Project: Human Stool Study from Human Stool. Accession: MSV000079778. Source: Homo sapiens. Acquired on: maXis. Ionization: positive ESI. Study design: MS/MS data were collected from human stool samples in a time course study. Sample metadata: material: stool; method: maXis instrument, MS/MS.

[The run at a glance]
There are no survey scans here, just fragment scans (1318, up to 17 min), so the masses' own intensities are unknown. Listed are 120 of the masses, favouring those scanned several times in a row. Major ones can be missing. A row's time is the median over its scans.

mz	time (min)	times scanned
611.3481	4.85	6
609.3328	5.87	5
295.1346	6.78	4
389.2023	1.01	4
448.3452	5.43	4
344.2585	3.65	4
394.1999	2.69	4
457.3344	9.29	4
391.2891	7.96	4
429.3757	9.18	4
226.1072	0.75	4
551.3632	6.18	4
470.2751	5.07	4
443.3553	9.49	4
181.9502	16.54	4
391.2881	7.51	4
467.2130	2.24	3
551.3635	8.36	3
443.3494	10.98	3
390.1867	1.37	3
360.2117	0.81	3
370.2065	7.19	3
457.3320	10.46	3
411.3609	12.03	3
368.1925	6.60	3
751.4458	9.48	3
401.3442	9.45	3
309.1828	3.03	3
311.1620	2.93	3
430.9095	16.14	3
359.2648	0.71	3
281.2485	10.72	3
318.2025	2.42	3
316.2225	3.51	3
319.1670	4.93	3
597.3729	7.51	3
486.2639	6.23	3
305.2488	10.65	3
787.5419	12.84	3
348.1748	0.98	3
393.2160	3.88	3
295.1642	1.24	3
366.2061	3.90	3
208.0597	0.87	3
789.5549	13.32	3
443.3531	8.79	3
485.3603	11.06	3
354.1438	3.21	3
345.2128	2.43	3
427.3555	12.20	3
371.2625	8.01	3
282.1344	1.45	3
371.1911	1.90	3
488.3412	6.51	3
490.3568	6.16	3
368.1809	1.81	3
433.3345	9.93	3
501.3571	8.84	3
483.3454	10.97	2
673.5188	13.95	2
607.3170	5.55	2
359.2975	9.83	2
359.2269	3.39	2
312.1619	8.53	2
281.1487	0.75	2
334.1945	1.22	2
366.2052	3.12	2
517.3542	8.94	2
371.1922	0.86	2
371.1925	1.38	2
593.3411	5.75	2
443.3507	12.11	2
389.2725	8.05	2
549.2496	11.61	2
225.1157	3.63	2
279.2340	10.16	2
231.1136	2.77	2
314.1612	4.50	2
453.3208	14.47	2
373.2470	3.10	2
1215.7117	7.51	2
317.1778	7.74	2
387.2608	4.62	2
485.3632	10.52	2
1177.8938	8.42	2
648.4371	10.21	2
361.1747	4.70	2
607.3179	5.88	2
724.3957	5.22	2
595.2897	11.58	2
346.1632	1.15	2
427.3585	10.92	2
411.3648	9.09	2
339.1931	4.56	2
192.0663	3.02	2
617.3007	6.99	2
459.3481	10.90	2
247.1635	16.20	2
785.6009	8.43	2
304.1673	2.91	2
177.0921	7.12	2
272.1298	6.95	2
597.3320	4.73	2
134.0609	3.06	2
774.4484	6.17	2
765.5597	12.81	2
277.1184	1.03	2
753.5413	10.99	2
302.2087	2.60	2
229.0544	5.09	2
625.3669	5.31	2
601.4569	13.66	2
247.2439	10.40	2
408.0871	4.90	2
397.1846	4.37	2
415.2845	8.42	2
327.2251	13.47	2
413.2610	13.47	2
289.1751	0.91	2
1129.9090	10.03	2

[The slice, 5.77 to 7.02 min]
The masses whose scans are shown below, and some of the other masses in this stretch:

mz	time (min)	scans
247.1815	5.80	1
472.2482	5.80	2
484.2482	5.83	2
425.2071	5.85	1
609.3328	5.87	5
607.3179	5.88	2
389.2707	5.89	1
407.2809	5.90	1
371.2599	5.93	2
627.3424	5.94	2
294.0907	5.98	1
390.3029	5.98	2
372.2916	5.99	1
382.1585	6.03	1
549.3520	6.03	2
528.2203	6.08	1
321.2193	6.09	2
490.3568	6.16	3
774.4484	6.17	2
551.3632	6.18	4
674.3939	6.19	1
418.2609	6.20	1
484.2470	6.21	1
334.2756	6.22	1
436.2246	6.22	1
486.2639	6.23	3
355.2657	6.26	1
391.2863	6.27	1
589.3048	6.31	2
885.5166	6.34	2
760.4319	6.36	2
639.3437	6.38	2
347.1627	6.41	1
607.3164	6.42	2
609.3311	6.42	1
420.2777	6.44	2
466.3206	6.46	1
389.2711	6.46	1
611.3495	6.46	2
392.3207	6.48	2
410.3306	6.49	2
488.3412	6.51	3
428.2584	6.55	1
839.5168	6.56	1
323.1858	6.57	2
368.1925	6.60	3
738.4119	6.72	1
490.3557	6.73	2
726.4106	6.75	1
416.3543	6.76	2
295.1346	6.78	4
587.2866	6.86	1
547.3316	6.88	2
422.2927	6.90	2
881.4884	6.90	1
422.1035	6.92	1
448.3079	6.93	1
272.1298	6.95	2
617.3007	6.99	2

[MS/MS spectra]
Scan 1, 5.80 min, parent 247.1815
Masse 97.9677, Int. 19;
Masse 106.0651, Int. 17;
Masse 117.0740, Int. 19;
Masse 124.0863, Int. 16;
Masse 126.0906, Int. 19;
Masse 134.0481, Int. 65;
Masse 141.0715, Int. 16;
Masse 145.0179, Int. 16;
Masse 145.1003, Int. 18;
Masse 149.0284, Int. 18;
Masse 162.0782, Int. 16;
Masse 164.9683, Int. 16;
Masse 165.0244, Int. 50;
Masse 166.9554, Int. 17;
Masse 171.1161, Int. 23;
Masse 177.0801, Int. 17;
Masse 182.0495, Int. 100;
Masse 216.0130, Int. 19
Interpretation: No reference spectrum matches. No formula scored well. Small ions: 106.0651 C7H8N+.

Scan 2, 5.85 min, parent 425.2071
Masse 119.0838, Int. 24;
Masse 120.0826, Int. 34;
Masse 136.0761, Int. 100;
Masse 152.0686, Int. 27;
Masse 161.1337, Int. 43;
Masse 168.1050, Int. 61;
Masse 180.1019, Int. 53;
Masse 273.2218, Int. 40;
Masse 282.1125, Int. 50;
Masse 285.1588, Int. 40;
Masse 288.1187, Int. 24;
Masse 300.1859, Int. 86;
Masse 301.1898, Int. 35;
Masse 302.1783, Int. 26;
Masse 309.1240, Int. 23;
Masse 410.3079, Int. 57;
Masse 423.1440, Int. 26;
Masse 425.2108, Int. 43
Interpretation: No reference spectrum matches. No formula scored well. Small ions: 161.1337 C12H17+.

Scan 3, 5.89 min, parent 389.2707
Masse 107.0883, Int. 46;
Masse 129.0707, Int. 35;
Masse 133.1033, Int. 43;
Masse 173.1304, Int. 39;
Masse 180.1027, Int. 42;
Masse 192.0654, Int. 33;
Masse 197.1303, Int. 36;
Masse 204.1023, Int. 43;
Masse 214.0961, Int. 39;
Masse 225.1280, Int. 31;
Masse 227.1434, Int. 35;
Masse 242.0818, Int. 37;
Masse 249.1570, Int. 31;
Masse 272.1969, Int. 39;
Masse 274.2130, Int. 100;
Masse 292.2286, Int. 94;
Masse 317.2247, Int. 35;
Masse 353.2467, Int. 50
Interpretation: Tentative composition C24H37O4+. Much of the strong signal is not assigned to this ion.

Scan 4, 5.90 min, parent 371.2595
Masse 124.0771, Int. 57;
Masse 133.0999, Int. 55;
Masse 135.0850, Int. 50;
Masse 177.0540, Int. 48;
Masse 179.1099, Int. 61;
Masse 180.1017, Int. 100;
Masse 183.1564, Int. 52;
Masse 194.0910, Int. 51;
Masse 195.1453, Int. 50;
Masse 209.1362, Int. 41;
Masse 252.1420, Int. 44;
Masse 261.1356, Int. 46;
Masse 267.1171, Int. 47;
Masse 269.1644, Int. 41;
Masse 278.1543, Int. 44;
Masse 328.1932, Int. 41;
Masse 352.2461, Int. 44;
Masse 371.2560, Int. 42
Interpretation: Tentative composition C24H35O3+. A better scan would help confirm this. Much of the strong signal is not assigned to this ion.

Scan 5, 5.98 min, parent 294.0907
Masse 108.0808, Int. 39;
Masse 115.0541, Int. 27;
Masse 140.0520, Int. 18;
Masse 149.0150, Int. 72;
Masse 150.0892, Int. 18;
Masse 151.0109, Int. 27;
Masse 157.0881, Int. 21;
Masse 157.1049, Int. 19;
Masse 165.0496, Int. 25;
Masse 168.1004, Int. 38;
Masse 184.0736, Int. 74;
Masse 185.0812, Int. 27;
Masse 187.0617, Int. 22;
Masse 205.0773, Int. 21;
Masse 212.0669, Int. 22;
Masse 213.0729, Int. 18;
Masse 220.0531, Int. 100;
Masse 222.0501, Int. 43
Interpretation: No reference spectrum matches. No formula scored well. Small ions: 115.0541 C9H7+, 108.0808 C7H10N+.

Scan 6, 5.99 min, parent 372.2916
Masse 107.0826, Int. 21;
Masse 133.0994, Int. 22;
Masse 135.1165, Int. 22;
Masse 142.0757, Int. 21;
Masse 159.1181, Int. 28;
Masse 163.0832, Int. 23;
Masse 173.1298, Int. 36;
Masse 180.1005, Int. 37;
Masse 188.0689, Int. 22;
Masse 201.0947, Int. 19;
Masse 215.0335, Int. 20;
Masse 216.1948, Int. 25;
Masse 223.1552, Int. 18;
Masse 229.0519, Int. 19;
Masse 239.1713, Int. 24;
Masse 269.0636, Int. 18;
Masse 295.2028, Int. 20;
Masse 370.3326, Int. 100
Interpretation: Tentative composition C24H38NO2+. Much of the strong signal is not assigned to this ion.

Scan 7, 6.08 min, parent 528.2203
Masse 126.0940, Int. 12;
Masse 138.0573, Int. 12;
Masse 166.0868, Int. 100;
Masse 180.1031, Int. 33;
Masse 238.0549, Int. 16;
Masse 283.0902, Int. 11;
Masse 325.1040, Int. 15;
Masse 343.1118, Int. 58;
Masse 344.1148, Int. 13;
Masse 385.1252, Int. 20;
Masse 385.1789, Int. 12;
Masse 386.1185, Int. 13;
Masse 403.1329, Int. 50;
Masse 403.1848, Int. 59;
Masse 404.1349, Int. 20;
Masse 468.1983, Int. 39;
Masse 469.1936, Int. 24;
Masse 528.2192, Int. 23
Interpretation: Tentative composition C27H34N3O6S+.
Fragment ions:
528.2192 = C27H34N3O6S+ (precursor)
469.1936 = C26H31NO5S+•
468.1983 = C25H30N3O4S+
403.1848 = C25H27N2OS+
403.1329 = C20H23N2O5S+
386.1185 = C19H20N3O4S+
343.1118 = C18H19N2O3S+
325.1040 = C18H17N2O2S+
283.0902 = C16H15N2OS+
238.0549 = C11H12NO3S+
180.1031 = C10H14NO2+
166.0868 = C9H12NO2+

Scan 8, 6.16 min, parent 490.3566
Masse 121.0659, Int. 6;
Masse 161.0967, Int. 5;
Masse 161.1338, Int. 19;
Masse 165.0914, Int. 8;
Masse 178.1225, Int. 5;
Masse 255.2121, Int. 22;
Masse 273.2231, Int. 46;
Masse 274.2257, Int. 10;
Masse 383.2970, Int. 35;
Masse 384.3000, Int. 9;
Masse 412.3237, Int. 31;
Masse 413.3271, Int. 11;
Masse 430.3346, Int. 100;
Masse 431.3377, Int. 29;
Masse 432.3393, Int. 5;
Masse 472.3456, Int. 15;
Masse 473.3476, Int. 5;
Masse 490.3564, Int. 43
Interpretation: C29H48NO5+; most likely C29H47NO5 as [M+H]+. No structure assigned.
Ranked candidates for C29H47NO5 [M+H]+:
CC(=O)OC1CC(CO)CNC12OC1CC3C4CCC5CC(O)CCC5(C)C4CCC3(C)C1C2C (in silico) 0.15
CC(=O)OC1CCC2(C)C(CCC3C2CCC2(C)C3CC3OC4(NCC(CO)CC4O)C(C)C32)C1 (in silico) 0.03
other 0.82
Fragment ions:
490.3564 = C29H48NO5+ (precursor)
472.3456 = C29H46NO4+
430.3346 = C27H44NO3+
412.3237 = C27H42NO2+
383.2970 = C26H39O2+
273.2231 = C19H29O+
255.2121 = C19H27+
178.1225 = C11H16NO+
165.0914 = C10H13O2+
161.1338 = C12H17+
161.0967 = C11H13O+
121.0659 = C8H9O+

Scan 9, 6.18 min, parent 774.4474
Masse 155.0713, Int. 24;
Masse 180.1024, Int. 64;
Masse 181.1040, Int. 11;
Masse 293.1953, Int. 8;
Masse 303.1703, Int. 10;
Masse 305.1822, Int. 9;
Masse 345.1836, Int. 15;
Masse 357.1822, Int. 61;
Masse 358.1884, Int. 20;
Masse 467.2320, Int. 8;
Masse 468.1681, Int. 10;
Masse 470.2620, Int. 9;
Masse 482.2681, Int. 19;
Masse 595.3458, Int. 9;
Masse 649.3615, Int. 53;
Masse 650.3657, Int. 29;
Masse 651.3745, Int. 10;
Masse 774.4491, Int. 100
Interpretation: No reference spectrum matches. No formula scored well. Small ions: 155.0713 C8H11O3+.

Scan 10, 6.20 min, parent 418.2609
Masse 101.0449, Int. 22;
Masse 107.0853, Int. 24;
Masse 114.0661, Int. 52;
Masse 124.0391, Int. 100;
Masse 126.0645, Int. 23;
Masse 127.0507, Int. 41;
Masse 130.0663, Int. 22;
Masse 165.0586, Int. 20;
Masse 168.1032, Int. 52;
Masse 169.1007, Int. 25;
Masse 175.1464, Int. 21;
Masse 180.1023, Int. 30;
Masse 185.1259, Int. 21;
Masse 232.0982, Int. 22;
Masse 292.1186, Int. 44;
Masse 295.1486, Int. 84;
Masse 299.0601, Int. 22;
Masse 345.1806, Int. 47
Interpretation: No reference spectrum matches. No formula scored well. Small ions: 130.0663 C9H8N+, 127.0507 C5H7N2O2+, 114.0661 C4H8N3O+, 107.0853 C8H11+. Often a marker: 130.0663 (indole methylene); isomers are possible.

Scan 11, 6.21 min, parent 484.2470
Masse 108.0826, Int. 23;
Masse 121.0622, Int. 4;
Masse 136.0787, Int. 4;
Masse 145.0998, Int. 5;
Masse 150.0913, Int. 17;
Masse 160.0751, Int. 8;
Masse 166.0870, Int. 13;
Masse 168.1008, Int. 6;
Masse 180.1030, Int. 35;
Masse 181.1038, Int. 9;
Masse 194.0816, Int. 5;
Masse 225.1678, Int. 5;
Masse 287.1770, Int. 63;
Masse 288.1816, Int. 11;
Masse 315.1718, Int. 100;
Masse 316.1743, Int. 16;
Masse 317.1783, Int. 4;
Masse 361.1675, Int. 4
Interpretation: C26H34N3O6+; most likely C26H33N3O6 as [M+H]+. No structure assigned.
Fragment ions:
361.1675 = C20H25O6+
315.1718 = C18H23N2O3+
287.1770 = C17H23N2O2+
194.0816 = C10H12NO3+
180.1030 = C10H14NO2+
166.0870 = C9H12NO2+
150.0913 = C9H12NO+
121.0622 = C3H9N2O3+

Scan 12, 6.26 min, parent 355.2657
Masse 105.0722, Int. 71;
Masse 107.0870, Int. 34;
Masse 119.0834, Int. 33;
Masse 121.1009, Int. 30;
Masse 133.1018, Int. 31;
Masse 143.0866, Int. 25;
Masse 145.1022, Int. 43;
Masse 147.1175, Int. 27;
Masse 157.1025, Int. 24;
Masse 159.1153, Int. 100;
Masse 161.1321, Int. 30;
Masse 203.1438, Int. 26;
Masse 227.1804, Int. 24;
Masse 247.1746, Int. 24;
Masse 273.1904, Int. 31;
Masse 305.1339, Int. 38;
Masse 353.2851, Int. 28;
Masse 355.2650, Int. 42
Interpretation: Ion formula C24H35O2+; adduct and structure open.

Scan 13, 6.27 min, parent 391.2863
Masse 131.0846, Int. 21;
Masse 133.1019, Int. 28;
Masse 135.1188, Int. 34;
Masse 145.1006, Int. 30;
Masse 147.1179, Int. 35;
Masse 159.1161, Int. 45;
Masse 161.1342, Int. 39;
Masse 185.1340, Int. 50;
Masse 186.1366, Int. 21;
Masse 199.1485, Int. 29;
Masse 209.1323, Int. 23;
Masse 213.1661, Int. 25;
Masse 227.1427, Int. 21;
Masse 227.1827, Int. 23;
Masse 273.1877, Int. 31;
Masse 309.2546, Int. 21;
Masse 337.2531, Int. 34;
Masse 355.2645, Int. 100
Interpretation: C24H39O4+; most likely C24H40O5 as [M+H-H2O]+. No structure assigned. Likely class: Steroids and steroid derivatives.
Ranked candidates:
3alpha,12alpha-Dihydroxy-5beta-chol-8-en-24-oic Acid, CC(CCC(=O)O)C1CCC2C3=C(CC(O)C21C)C1(C)CCC(O)CC1CC3 as [M+H]+ 0.16
cholic acid, CC(CCC(=O)O)C1CCC2C3C(O)CC4CC(O)CCC4(C)C3CC(O)C12C as [M+H-H2O]+ 0.10
avicholic acid, CC(CCC(=O)O)C1C(O)CC2C3C(O)CC4CC(O)CCC4(C)C3CCC21C as [M+H-H2O]+ 0.03
other 0.71
Fragment ions:
355.2645 = C24H35O2+
337.2531 = C24H33O+
273.1877 = C18H25O2+
213.1661 = C16H21+
209.1323 = C16H17+
199.1485 = C15H19+
185.1340 = C14H17+
161.1342 = C12H17+
147.1179 = C11H15+
133.1019 = C10H13+

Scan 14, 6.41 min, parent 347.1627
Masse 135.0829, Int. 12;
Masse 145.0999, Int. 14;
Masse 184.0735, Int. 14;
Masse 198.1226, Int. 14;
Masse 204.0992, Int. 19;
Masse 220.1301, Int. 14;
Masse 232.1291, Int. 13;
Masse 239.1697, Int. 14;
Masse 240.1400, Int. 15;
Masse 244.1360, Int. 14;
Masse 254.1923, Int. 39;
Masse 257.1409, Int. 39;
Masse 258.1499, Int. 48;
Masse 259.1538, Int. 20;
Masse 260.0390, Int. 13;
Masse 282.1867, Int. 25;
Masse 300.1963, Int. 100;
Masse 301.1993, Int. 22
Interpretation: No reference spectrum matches. No formula scored well.

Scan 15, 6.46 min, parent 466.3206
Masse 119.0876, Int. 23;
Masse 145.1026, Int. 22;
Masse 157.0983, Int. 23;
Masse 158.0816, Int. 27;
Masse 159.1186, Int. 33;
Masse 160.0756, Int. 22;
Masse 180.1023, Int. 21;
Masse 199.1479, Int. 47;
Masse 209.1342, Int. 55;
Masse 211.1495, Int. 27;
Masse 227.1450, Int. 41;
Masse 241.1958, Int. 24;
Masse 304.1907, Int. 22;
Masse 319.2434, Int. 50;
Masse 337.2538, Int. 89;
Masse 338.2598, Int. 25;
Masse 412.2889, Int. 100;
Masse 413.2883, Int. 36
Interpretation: Tentative: glycocholic acid (C26H43NO6, [M+H]+), CC(CCC(=O)NCC(=O)O)C1CCC2C3C(O)CC4CC(O)CCC4(C)C3CC(O)C12C, or a close isomer.
Fragment ions:
412.2889 = C26H38NO3+
337.2538 = C24H33O+
319.2434 = C24H31+
241.1958 = C18H25+
227.1450 = C16H19O+
211.1495 = C16H19+
209.1342 = C16H17+
199.1479 = C15H19+
158.0816 = C7H12NO3+
145.1026 = C11H13+

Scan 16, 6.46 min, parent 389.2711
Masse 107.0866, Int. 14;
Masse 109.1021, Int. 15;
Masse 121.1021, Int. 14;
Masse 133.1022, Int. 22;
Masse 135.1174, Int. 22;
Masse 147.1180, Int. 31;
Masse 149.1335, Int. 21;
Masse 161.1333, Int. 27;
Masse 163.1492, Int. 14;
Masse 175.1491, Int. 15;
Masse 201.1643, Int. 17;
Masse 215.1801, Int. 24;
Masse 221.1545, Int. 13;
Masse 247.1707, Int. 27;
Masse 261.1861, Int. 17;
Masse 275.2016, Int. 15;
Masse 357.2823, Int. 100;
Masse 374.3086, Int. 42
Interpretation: Ion formula C24H37O4+; adduct and structure open.
Fragment ions:
275.2016 = C18H27O2+
261.1861 = C17H25O2+
247.1707 = C16H23O2+
221.1545 = C14H21O2+
215.1801 = C16H23+
201.1643 = C15H21+
175.1491 = C13H19+
163.1492 = C12H19+
161.1333 = C12H17+
149.1335 = C11H17+
147.1180 = C11H15+
135.1174 = C10H15+
133.1022 = C10H13+
121.1021 = C9H13+
109.1021 = C8H13+
107.0866 = C8H11+

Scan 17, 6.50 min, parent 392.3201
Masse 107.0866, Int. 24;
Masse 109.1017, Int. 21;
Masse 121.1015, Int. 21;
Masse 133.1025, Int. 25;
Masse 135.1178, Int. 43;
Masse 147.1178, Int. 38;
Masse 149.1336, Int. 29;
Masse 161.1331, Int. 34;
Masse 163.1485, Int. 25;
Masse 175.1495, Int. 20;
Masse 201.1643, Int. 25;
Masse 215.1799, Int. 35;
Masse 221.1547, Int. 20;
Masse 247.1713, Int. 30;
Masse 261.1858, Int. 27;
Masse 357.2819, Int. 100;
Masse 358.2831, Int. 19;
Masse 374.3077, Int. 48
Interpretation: Ion formula C24H42NO3+; adduct and structure open. Likely class: Steroids and steroid derivatives.
Fragment ions:
374.3077 = C24H40NO2+
357.2819 = C24H37O2+
261.1858 = C17H25O2+
247.1713 = C16H23O2+
221.1547 = C14H21O2+
215.1799 = C16H23+
201.1643 = C15H21+
175.1495 = C13H19+
163.1485 = C12H19+
161.1331 = C12H17+
149.1336 = C11H17+
147.1178 = C11H15+
135.1178 = C10H15+
133.1025 = C10H13+
121.1015 = C9H13+
109.1017 = C8H13+
107.0866 = C8H11+

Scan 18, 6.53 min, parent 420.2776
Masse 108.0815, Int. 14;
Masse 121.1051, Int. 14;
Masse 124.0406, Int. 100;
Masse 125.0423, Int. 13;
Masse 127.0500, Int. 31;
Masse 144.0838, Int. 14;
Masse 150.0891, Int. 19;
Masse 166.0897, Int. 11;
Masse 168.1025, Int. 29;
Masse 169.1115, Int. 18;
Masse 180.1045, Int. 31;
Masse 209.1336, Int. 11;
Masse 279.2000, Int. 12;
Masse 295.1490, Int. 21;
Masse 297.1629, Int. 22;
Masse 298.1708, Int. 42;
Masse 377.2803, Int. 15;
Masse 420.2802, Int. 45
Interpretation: Tentative composition C24H38NO5+.

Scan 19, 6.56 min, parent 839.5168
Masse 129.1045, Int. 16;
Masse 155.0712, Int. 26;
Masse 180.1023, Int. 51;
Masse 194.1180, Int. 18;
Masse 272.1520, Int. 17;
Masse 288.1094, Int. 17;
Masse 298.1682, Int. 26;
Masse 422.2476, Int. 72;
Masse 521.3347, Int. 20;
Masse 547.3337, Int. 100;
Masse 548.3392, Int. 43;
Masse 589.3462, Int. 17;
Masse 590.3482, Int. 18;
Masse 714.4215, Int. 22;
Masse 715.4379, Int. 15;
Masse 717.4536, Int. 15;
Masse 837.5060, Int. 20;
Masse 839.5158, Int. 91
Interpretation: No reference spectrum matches. No formula scored well. Small ions: 155.0712 C8H11O3+.

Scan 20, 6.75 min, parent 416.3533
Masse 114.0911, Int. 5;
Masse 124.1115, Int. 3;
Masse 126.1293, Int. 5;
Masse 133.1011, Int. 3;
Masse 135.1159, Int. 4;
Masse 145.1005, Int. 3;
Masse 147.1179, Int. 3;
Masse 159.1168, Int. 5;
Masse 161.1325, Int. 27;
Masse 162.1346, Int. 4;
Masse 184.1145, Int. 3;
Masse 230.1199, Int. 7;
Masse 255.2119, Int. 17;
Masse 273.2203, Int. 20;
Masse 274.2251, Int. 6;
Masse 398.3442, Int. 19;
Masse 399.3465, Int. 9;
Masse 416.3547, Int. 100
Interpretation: [M+H]+ of C27H45NO2; best candidate, uncertain: Tomatidine, CC1CCC2(NC1)OC1CC3C4CCC5CC(O)CCC5(C)C4CCC3(C)C1C2C. A better scan would help confirm this.
Ranked candidates for C27H45NO2 [M+H]+:
Tomatidine, CC1CCC2(NC1)OC1CC3C4CCC5CC(O)CCC5(C)C4CCC3(C)C1C2C 0.52
C=C(CN)CCC1OC2CC3C4CCC5CC(O)CCC5(C)C4CCC3(C)C2C1C 0.05
Teinemine, CC1CCC(C(C)C2C(O)CC3C4CC=C5CC(O)CCC5(C)C4CCC32C)NC1 0.04
other 0.39
Fragment ions:
416.3547 = C27H46NO2+ (precursor)
398.3442 = C27H44NO+
255.2119 = C19H27+
161.1325 = C12H17+
159.1168 = C12H15+
147.1179 = C11H15+
133.1011 = C10H13+
114.0911 = C6H12NO+

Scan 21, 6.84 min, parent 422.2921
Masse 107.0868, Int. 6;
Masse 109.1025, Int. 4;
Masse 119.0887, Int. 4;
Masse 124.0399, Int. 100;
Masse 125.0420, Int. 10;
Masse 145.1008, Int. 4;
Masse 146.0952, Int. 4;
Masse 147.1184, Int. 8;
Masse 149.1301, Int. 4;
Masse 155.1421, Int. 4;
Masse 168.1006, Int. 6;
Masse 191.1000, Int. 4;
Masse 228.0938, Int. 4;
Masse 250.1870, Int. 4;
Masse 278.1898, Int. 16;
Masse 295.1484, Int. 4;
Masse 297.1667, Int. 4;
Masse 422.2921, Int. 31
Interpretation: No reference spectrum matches. No formula scored well. Small ions: 147.1184 C11H15+, 107.0868 C8H11+.

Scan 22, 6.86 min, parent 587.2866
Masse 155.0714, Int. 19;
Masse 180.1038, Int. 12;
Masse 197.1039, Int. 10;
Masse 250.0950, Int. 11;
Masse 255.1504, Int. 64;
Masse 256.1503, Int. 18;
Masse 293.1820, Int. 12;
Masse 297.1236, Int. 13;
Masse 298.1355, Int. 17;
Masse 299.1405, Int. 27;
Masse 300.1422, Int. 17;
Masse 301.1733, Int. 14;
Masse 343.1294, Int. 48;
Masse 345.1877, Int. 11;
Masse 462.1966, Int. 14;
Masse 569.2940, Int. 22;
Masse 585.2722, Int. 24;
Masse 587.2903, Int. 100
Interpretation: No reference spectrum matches. No formula scored well. Small ions: 155.0714 C8H11O3+.

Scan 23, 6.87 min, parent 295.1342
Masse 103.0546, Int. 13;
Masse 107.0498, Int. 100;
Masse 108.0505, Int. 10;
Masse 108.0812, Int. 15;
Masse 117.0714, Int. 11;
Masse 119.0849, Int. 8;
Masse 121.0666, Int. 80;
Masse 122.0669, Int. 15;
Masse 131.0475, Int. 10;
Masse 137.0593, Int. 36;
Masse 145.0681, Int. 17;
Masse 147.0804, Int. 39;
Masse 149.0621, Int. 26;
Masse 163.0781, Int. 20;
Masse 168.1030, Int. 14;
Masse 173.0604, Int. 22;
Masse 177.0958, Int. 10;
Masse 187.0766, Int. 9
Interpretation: Ion formula C19H19O3+; adduct and structure open.
Fragment ions:
187.0766 = C12H11O2+
173.0604 = C11H9O2+
147.0804 = C10H11O+
137.0593 = C8H9O2+
117.0714 = C9H9+
107.0498 = C7H7O+
103.0546 = C8H7+

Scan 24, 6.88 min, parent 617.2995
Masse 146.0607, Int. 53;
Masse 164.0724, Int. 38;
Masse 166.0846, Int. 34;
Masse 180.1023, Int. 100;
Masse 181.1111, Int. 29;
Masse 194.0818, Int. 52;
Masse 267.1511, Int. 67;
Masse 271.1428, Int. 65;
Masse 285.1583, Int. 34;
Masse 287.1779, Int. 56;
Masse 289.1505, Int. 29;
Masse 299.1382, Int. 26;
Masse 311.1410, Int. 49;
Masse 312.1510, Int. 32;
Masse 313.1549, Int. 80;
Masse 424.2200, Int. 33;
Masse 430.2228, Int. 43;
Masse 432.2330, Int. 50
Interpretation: C34H41N4O7+; most likely C34H40N4O7 as [M+H]+. No structure assigned. A better scan would help confirm this.
Fragment ions:
432.2330 = C31H30NO+
430.2228 = C24H32NO6+
313.1549 = C18H21N2O3+
312.1510 = C21H18N3+
311.1410 = C18H19N2O3+
289.1505 = C11H21N4O5+
287.1779 = C17H23N2O2+
267.1511 = C17H19N2O+
194.0818 = C10H12NO3+
181.1111 = C10H15NO2+•
180.1023 = C10H14NO2+
146.0607 = C9H8NO+

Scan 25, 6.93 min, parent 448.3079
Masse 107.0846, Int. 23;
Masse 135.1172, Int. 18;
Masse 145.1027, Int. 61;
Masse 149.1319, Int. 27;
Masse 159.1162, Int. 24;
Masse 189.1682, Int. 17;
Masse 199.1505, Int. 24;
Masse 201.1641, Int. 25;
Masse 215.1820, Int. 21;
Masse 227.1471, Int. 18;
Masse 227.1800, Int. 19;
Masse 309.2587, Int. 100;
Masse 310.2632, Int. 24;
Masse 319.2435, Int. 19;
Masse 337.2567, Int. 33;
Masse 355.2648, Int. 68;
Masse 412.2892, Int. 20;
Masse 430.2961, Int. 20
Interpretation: C26H42NO5+; most likely C26H41NO5 as [M+H]+. No structure assigned. Likely class: Steroids and steroid derivatives.
Ranked candidates for C26H41NO5 [M+H]+:
CC(CCC(=O)NCC(=O)O)C1CCC2C3CCC4CC(O)CCC4(C)C3CC(=O)C12C (in silico) 0.12
other 0.88
Fragment ions:
430.2961 = C26H40NO4+
355.2648 = C24H35O2+
319.2435 = C24H31+
309.2587 = C23H33+
227.1800 = C17H23+
201.1641 = C15H21+
145.1027 = C11H13+
135.1172 = C10H15+

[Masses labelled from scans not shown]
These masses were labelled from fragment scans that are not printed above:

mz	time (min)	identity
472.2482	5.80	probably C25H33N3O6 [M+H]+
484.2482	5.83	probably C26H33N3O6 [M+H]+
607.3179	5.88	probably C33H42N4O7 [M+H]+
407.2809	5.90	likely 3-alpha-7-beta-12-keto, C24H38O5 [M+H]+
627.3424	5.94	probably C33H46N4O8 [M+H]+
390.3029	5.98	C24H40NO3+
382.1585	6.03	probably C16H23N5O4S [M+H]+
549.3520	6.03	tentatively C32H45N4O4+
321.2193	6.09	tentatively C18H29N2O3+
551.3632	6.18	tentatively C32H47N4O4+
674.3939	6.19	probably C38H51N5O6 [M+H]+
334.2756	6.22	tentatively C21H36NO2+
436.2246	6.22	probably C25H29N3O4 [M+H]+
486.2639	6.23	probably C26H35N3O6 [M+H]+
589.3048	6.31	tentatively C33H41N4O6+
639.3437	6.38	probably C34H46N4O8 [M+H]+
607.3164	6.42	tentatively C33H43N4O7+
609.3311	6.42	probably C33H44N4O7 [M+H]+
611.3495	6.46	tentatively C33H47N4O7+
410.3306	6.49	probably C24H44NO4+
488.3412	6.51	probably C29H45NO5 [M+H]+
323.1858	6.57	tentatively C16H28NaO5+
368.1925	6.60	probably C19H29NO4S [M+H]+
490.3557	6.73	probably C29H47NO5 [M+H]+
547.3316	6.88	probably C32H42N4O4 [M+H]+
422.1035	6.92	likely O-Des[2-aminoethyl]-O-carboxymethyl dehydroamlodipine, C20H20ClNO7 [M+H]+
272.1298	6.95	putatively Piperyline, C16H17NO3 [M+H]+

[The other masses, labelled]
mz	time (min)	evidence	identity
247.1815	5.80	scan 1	no label
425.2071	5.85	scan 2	no label
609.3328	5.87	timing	probably [M+H-H2O]+ of the molecule that gives 627.3424 (C33H46N4O8)
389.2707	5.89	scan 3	tentatively C24H37O4+ (the spectrum may be mixed)
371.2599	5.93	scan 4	tentatively C24H35O3+ (the spectrum may be mixed)
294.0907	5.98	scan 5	no label
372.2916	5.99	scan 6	tentatively C24H38NO2+ (the spectrum may be mixed)
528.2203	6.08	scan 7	tentatively C27H34N3O6S+
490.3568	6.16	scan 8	probably C29H47NO5 [M+H]+
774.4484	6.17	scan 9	no label
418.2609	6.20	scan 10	no label
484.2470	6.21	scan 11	probably C26H33N3O6 [M+H]+
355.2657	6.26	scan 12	probably C24H35O2+
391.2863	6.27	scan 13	probably C24H40O5 [M+H-H2O]+
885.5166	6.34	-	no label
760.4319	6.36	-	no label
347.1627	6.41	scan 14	no label
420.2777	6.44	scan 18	tentatively C24H38NO5+
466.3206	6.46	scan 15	tentatively glycocholic acid or an isomer, C26H43NO6 [M+H]+
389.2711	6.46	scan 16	C24H37O4+
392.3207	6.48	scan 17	C24H42NO3+
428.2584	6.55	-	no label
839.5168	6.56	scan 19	no label
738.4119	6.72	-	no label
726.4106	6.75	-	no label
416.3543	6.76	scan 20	tentatively Tomatidine, C27H45NO2 [M+H]+
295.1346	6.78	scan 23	C19H19O3+
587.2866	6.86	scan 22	no label
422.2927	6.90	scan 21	no label
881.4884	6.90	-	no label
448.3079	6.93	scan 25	probably C26H41NO5 [M+H]+
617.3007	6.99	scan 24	probably C34H40N4O7 [M+H]+

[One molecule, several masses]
- At 5.94 min, 2 masses probably come from one molecule, C33H46N4O8: 627.3424 [M+H]+ and 609.3328 [M+H-H2O]+.